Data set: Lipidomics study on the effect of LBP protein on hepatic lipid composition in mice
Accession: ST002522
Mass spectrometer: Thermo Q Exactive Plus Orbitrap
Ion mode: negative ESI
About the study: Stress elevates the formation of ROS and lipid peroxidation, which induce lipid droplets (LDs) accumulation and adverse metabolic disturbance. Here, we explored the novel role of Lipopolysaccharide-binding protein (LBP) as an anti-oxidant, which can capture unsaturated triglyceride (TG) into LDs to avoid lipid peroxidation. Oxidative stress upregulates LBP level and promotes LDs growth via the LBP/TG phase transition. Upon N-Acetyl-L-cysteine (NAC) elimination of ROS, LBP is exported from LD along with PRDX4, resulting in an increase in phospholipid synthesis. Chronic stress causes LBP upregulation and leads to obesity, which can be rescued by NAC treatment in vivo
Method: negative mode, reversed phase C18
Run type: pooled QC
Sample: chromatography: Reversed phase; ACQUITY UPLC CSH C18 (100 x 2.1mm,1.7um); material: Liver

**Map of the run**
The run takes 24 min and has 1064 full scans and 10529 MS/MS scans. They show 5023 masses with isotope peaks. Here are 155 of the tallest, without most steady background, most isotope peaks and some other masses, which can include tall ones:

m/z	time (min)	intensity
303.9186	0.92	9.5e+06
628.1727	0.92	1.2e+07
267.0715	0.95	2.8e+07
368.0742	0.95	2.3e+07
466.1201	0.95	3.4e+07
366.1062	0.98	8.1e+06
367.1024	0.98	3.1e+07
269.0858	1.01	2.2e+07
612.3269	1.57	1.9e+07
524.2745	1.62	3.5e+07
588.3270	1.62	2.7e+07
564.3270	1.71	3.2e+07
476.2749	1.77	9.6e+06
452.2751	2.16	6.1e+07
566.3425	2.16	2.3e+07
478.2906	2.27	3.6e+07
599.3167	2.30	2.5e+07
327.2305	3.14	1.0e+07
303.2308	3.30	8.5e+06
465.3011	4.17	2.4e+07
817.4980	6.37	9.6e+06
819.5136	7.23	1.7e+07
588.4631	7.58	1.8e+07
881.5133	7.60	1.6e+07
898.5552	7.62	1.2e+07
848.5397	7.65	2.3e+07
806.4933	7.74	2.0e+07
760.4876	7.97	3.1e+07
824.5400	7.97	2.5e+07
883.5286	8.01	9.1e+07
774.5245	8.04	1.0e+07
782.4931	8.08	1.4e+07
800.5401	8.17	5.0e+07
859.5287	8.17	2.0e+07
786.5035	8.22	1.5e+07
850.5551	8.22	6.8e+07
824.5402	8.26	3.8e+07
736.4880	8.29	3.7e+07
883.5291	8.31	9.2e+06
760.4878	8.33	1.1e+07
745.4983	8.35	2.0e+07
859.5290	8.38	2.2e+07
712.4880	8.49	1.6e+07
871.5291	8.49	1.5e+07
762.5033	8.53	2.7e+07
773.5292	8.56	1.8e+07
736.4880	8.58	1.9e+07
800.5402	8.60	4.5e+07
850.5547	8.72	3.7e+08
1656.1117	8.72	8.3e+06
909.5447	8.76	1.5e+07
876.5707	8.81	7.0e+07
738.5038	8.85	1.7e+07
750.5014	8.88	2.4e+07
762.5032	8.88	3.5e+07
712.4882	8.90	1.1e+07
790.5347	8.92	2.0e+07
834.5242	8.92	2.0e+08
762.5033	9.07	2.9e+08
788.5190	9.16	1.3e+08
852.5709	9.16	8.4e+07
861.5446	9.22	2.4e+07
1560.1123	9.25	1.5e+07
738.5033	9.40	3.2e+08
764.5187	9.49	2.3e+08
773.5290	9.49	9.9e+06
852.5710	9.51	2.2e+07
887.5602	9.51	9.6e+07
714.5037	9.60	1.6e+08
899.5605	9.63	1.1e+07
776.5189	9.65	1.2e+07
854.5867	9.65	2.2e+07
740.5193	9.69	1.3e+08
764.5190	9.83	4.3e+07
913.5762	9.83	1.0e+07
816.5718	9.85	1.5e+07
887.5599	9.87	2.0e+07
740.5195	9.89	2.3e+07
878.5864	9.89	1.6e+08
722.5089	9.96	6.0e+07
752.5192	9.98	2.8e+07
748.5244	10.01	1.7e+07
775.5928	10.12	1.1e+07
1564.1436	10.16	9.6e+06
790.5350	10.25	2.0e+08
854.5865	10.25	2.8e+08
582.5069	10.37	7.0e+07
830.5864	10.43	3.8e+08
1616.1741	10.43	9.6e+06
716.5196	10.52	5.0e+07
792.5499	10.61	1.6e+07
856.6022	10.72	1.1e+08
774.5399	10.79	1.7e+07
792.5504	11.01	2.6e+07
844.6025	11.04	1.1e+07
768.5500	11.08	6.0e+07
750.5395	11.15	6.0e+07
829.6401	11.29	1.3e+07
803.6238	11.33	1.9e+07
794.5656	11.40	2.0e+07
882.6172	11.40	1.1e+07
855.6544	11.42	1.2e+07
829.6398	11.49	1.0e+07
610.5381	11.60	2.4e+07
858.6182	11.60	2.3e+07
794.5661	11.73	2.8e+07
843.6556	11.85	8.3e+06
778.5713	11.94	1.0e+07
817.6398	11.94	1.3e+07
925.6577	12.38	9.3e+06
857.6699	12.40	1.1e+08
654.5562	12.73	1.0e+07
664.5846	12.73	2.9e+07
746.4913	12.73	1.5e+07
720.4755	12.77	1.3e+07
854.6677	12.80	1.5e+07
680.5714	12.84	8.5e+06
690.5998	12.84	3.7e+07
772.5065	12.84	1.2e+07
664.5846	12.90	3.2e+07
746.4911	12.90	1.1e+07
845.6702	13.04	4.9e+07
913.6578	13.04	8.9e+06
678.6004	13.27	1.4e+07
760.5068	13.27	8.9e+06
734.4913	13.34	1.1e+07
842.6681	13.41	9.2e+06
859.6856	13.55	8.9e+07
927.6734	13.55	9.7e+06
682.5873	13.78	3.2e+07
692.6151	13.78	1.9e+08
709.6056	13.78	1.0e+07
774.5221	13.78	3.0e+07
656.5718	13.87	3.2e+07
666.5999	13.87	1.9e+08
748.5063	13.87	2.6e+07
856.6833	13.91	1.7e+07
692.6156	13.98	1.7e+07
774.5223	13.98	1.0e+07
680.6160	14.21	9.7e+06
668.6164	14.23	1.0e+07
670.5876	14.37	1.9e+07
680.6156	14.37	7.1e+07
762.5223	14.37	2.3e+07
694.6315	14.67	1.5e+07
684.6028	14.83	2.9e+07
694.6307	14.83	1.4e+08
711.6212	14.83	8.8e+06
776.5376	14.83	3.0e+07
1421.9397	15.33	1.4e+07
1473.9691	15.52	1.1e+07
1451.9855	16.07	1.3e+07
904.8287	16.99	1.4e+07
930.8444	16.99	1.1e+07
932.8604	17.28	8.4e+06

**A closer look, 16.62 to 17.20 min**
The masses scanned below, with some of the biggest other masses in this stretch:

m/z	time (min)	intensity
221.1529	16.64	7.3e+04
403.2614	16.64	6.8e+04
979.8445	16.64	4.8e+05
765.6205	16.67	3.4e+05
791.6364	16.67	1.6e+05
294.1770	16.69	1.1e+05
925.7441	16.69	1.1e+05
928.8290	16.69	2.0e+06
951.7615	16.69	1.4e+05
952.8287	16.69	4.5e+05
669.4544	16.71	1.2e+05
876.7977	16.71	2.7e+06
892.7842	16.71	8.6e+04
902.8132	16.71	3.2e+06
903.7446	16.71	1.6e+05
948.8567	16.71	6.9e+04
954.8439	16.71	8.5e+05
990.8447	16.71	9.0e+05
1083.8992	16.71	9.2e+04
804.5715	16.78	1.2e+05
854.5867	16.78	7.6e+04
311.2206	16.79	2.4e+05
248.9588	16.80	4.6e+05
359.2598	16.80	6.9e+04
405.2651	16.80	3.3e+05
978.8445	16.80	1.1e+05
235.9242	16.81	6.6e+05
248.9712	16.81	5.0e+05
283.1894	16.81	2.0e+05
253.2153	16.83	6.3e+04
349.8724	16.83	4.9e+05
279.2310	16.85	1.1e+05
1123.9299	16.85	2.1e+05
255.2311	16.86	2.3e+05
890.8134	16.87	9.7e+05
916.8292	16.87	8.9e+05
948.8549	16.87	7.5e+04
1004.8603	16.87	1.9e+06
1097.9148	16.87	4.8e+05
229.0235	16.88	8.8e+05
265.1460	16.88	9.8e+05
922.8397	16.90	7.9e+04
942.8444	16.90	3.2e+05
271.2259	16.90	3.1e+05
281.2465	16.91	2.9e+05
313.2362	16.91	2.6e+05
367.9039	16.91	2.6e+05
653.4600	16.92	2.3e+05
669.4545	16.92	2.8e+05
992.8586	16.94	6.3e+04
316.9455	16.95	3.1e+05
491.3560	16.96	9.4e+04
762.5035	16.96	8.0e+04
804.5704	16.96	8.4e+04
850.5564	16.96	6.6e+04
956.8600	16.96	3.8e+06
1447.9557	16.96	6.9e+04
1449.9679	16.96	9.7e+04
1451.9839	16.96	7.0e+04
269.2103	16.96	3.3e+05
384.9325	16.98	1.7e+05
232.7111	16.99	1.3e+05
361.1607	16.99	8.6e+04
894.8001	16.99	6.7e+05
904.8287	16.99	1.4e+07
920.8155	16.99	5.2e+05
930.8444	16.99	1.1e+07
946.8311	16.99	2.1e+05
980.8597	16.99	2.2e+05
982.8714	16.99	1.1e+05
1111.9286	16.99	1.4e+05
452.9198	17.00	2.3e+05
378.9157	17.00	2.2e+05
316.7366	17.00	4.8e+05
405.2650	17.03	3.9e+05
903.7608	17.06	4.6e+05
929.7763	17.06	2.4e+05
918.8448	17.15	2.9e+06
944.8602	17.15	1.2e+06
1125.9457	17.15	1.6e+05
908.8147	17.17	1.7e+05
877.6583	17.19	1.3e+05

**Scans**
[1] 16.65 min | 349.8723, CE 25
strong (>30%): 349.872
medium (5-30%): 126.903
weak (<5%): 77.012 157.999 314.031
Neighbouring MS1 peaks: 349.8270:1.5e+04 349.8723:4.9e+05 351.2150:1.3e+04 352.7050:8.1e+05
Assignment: Likely inorganic or metal-containing ion. A better scan would help confirm this.

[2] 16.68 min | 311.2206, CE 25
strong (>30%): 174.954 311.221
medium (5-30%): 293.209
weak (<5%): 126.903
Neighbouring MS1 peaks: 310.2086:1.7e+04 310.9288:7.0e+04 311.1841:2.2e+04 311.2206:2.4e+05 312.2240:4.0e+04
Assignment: Composition C18H31O4-; not identified further. A better scan would help confirm this.

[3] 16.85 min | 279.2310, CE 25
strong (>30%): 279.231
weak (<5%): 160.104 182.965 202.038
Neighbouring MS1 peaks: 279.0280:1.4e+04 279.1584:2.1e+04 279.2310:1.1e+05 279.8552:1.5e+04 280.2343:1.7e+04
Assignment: Tentative composition C18H31O2-.

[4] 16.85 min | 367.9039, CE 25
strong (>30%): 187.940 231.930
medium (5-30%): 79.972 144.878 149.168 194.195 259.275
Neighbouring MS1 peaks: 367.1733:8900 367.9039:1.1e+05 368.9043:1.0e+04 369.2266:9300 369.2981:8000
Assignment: Likely inorganic or metal-containing ion.

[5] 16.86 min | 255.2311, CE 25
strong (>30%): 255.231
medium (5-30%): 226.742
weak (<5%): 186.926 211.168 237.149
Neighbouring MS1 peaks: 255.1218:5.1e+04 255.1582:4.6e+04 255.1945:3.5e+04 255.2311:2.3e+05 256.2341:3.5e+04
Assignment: Tentative composition C16H31O2-. May be an in-source fragment.

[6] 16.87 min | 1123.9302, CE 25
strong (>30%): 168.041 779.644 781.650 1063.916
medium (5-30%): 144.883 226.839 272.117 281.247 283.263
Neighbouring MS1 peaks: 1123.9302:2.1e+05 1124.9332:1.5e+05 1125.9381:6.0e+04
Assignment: Tentative composition C66H128N2O9P-.

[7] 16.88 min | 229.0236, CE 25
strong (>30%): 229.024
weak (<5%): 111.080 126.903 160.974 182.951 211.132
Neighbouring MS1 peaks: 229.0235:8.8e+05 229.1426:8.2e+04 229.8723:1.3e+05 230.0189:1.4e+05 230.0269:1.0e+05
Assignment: Likely inorganic or metal-containing ion. A better scan would help confirm this.

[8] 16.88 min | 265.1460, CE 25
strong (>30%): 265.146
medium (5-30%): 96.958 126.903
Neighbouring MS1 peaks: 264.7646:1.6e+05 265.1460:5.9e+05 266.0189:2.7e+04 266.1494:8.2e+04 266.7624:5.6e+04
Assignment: Tentative composition C12H25O4S-. A better scan would help confirm this.

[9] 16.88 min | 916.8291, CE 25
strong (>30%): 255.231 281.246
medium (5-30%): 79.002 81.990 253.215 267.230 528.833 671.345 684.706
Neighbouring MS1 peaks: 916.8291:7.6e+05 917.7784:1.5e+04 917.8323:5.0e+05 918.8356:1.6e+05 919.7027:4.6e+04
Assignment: Tentative composition C58H110NO6-.
Fragment ions:
253.215 C16H29O2-
255.231 C16H31O2-
281.246 C18H33O2-

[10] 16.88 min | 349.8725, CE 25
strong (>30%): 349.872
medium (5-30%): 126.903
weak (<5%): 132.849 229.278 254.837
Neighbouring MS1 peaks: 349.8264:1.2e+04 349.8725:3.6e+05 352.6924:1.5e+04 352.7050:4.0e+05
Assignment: Likely inorganic or metal-containing ion.

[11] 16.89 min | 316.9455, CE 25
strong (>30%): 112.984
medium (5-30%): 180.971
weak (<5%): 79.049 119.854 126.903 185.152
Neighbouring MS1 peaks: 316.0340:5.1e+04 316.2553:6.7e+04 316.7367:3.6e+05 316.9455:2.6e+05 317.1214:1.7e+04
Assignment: Likely salt cluster ion: C5HO6F6Na2-. The spectrum may be mixed.

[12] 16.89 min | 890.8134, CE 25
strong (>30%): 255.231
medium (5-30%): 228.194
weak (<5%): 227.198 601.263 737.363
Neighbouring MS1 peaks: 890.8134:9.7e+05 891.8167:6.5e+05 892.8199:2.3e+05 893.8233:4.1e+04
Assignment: Tentative composition C56H108NO6-.
Fragment ions:
255.231 C16H31O2-

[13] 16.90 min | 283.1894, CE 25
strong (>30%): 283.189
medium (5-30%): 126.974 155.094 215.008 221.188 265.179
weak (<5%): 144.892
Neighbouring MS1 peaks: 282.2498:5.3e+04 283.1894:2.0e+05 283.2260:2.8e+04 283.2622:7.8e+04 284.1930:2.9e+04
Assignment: C16H27O4-; most likely C16H28O4 as [M-H]-. No structure assigned. A better scan would help confirm this.
Fragment ions:
221.188 C15H25O- loss of CH2O3
265.179 C16H25O3- loss of H2O
283.189 precursor

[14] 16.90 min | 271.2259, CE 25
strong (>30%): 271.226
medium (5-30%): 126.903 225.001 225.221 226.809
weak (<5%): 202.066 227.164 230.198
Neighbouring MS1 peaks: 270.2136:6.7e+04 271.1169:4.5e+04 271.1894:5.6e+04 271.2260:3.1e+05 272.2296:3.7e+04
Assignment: Composition C16H31O3-; not identified further. A better scan would help confirm this.

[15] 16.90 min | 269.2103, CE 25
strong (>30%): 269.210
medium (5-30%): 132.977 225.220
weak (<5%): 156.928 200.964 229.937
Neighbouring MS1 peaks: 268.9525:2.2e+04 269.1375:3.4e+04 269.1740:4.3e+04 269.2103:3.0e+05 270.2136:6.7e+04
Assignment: Composition C16H29O3-; not identified further. A better scan would help confirm this.

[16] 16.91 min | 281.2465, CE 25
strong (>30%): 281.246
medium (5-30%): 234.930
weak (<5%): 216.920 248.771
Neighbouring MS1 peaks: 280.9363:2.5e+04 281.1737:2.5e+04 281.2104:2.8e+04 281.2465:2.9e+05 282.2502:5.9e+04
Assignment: Composition C18H33O2-; not identified further. May be an in-source fragment.

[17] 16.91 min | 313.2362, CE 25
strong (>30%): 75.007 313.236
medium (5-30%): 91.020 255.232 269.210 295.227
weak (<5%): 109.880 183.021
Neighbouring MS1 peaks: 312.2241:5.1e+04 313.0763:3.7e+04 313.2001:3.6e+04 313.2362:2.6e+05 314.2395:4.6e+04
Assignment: C18H33O4-; most likely C18H34O4 as [M-H]-. No structure assigned.

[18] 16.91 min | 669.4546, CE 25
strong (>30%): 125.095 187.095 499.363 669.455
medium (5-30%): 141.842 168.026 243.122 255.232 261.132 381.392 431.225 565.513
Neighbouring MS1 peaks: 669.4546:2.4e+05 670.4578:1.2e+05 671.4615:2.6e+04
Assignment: Composition C37H65O10-; not identified further.
Fragment ions:
125.095 C8H13O-
187.095 C9H15O4-
243.122 C12H19O5-
255.232 C16H31O2-
261.132 C12H21O6-
431.225 C21H35O9-
669.455 precursor

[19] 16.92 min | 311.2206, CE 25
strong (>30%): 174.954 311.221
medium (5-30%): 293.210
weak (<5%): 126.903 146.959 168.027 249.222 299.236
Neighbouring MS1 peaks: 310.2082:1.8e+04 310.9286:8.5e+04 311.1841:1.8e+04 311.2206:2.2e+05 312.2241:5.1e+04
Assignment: Tentative composition C18H31O4-.

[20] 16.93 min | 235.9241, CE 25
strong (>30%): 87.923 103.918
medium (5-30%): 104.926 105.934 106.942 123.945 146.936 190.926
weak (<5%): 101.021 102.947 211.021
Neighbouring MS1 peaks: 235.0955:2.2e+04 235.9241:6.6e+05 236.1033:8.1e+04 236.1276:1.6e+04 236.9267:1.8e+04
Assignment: Likely inorganic or metal-containing ion.

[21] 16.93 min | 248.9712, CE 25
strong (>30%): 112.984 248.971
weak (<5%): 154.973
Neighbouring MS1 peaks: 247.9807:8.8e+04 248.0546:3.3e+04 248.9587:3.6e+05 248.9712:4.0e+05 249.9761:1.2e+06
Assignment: Likely inorganic or metal-containing ion. The spectrum may be mixed.

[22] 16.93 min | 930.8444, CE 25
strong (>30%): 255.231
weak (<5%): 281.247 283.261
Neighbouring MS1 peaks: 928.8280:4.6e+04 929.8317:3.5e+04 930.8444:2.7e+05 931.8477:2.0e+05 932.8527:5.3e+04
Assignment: Tentative composition C59H112NO6-. A better scan would help confirm this.
Fragment ions:
255.231 C16H31O2-
283.261 C18H35O2-

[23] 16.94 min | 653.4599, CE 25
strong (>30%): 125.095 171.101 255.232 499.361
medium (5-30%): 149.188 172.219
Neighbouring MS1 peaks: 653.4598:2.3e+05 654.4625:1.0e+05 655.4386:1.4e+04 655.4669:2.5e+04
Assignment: Tentative composition C37H65O9-.
Fragment ions:
125.095 C8H13O-
171.101 C9H15O3-
255.232 C16H31O2-
499.361 C28H51O7- loss of C9H14O2

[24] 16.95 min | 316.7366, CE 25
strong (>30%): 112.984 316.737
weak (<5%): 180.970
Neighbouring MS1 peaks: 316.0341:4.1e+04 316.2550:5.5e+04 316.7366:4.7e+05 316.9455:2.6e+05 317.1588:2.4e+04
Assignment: Likely inorganic or metal-containing ion. A better scan would help confirm this.

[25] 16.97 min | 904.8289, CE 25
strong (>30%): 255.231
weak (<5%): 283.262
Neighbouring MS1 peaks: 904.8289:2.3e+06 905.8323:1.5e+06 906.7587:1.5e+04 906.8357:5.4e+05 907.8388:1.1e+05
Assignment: Tentative composition C57H110NO6-. A better scan would help confirm this.
Fragment ions:
255.231 C16H31O2-
283.262 C18H35O2-

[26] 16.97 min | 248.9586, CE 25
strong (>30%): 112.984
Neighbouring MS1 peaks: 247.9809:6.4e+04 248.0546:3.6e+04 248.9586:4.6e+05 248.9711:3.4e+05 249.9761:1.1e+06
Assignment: Likely inorganic or metal-containing ion.

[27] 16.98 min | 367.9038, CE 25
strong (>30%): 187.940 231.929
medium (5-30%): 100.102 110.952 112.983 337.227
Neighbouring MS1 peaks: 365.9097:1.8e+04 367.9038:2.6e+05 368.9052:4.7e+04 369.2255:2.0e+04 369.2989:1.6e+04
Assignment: Likely inorganic or metal-containing ion.

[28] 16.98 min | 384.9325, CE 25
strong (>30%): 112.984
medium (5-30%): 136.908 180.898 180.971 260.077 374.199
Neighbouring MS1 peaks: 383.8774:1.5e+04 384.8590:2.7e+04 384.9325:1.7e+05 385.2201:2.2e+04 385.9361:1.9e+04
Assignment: Likely salt cluster ion: C6O6F9Na2-.

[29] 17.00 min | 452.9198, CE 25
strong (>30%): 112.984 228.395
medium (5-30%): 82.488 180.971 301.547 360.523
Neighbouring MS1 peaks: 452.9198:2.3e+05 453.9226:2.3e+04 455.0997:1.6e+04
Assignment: Likely salt cluster ion: C7H3O10F6Na4-.

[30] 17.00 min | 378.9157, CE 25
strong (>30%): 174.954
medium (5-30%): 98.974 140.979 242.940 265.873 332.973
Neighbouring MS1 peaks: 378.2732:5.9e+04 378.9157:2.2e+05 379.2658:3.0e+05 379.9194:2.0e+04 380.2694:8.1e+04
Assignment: Likely inorganic or metal-containing ion. The spectrum may be mixed.

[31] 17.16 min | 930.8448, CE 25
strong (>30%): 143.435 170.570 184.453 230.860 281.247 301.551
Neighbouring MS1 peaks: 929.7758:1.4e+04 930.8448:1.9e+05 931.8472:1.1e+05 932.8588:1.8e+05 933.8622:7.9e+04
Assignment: Tentative composition C59H112NO6-. A better scan would help confirm this. Some main peaks are unassigned, so the spectrum may be mixed.

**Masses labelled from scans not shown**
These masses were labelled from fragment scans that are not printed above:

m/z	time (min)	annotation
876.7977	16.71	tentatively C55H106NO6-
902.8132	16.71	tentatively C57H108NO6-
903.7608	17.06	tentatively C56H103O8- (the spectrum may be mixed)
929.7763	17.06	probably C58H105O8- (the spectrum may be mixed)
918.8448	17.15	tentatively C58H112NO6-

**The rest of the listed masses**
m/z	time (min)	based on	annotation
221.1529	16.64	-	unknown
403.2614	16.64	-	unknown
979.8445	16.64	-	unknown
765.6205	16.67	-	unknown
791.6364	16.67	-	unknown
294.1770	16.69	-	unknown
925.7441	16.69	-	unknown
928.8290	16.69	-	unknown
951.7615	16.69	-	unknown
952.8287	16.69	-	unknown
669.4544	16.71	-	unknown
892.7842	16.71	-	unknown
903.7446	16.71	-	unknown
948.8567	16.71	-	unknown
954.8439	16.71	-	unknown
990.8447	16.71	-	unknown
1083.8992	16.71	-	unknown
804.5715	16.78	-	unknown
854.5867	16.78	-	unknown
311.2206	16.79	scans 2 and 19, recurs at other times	probably C18H31O4- (perhaps background, or a peak's tail)
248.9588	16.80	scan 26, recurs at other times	probably an inorganic or metal-containing ion (perhaps background, or a peak's tail)
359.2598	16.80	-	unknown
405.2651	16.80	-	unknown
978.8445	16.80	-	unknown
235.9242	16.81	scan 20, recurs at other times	probably an inorganic or metal-containing ion (perhaps background, or a peak's tail)
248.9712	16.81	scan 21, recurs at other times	probably an inorganic or metal-containing ion (perhaps background, or a peak's tail)
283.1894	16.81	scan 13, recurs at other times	probably C16H28O4 [M-H]- (perhaps background, or a peak's tail)
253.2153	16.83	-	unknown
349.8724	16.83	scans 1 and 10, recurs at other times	probably an inorganic or metal-containing ion (perhaps background, or a peak's tail)
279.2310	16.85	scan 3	tentatively C18H31O2-
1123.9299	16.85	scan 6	tentatively C66H128N2O9P-
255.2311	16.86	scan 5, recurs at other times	tentatively C16H31O2- (perhaps background, or a peak's tail)
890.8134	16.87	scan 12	tentatively C56H108NO6-
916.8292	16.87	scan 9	tentatively C58H110NO6-
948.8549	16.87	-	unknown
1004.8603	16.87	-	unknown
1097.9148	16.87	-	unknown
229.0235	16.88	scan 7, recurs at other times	probably an inorganic or metal-containing ion (perhaps background, or a peak's tail)
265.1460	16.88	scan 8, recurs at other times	tentatively C12H25O4S- (perhaps background, or a peak's tail)
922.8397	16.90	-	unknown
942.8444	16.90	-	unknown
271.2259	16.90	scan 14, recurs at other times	probably C16H31O3- (perhaps background, or a peak's tail)
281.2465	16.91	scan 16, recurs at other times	probably C18H33O2- (perhaps background, or a peak's tail)
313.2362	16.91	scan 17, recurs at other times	probably C18H34O4 [M-H]- (perhaps background, or a peak's tail)
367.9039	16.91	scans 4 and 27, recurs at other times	probably an inorganic or metal-containing ion (perhaps background, or a peak's tail)
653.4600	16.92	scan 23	tentatively C37H65O9-
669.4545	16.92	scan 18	C37H65O10-
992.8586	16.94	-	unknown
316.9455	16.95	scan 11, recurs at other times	probably a salt cluster ion (perhaps background, or a peak's tail)
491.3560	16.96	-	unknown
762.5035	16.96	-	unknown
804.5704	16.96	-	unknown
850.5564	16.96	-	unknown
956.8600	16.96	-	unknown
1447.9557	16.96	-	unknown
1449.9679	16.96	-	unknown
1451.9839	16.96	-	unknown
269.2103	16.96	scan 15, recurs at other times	probably C16H29O3- (perhaps background, or a peak's tail)
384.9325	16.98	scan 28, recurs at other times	probably a salt cluster ion (perhaps background, or a peak's tail)
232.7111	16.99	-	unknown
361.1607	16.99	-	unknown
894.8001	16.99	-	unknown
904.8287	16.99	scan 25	tentatively C57H110NO6-
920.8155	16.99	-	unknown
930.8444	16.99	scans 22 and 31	tentatively C59H112NO6-
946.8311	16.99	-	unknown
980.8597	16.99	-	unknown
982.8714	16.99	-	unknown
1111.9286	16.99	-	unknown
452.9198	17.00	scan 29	probably a salt cluster ion
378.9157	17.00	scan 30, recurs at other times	probably an inorganic or metal-containing ion (perhaps background, or a peak's tail)
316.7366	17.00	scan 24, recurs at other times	probably an inorganic or metal-containing ion (perhaps background, or a peak's tail)
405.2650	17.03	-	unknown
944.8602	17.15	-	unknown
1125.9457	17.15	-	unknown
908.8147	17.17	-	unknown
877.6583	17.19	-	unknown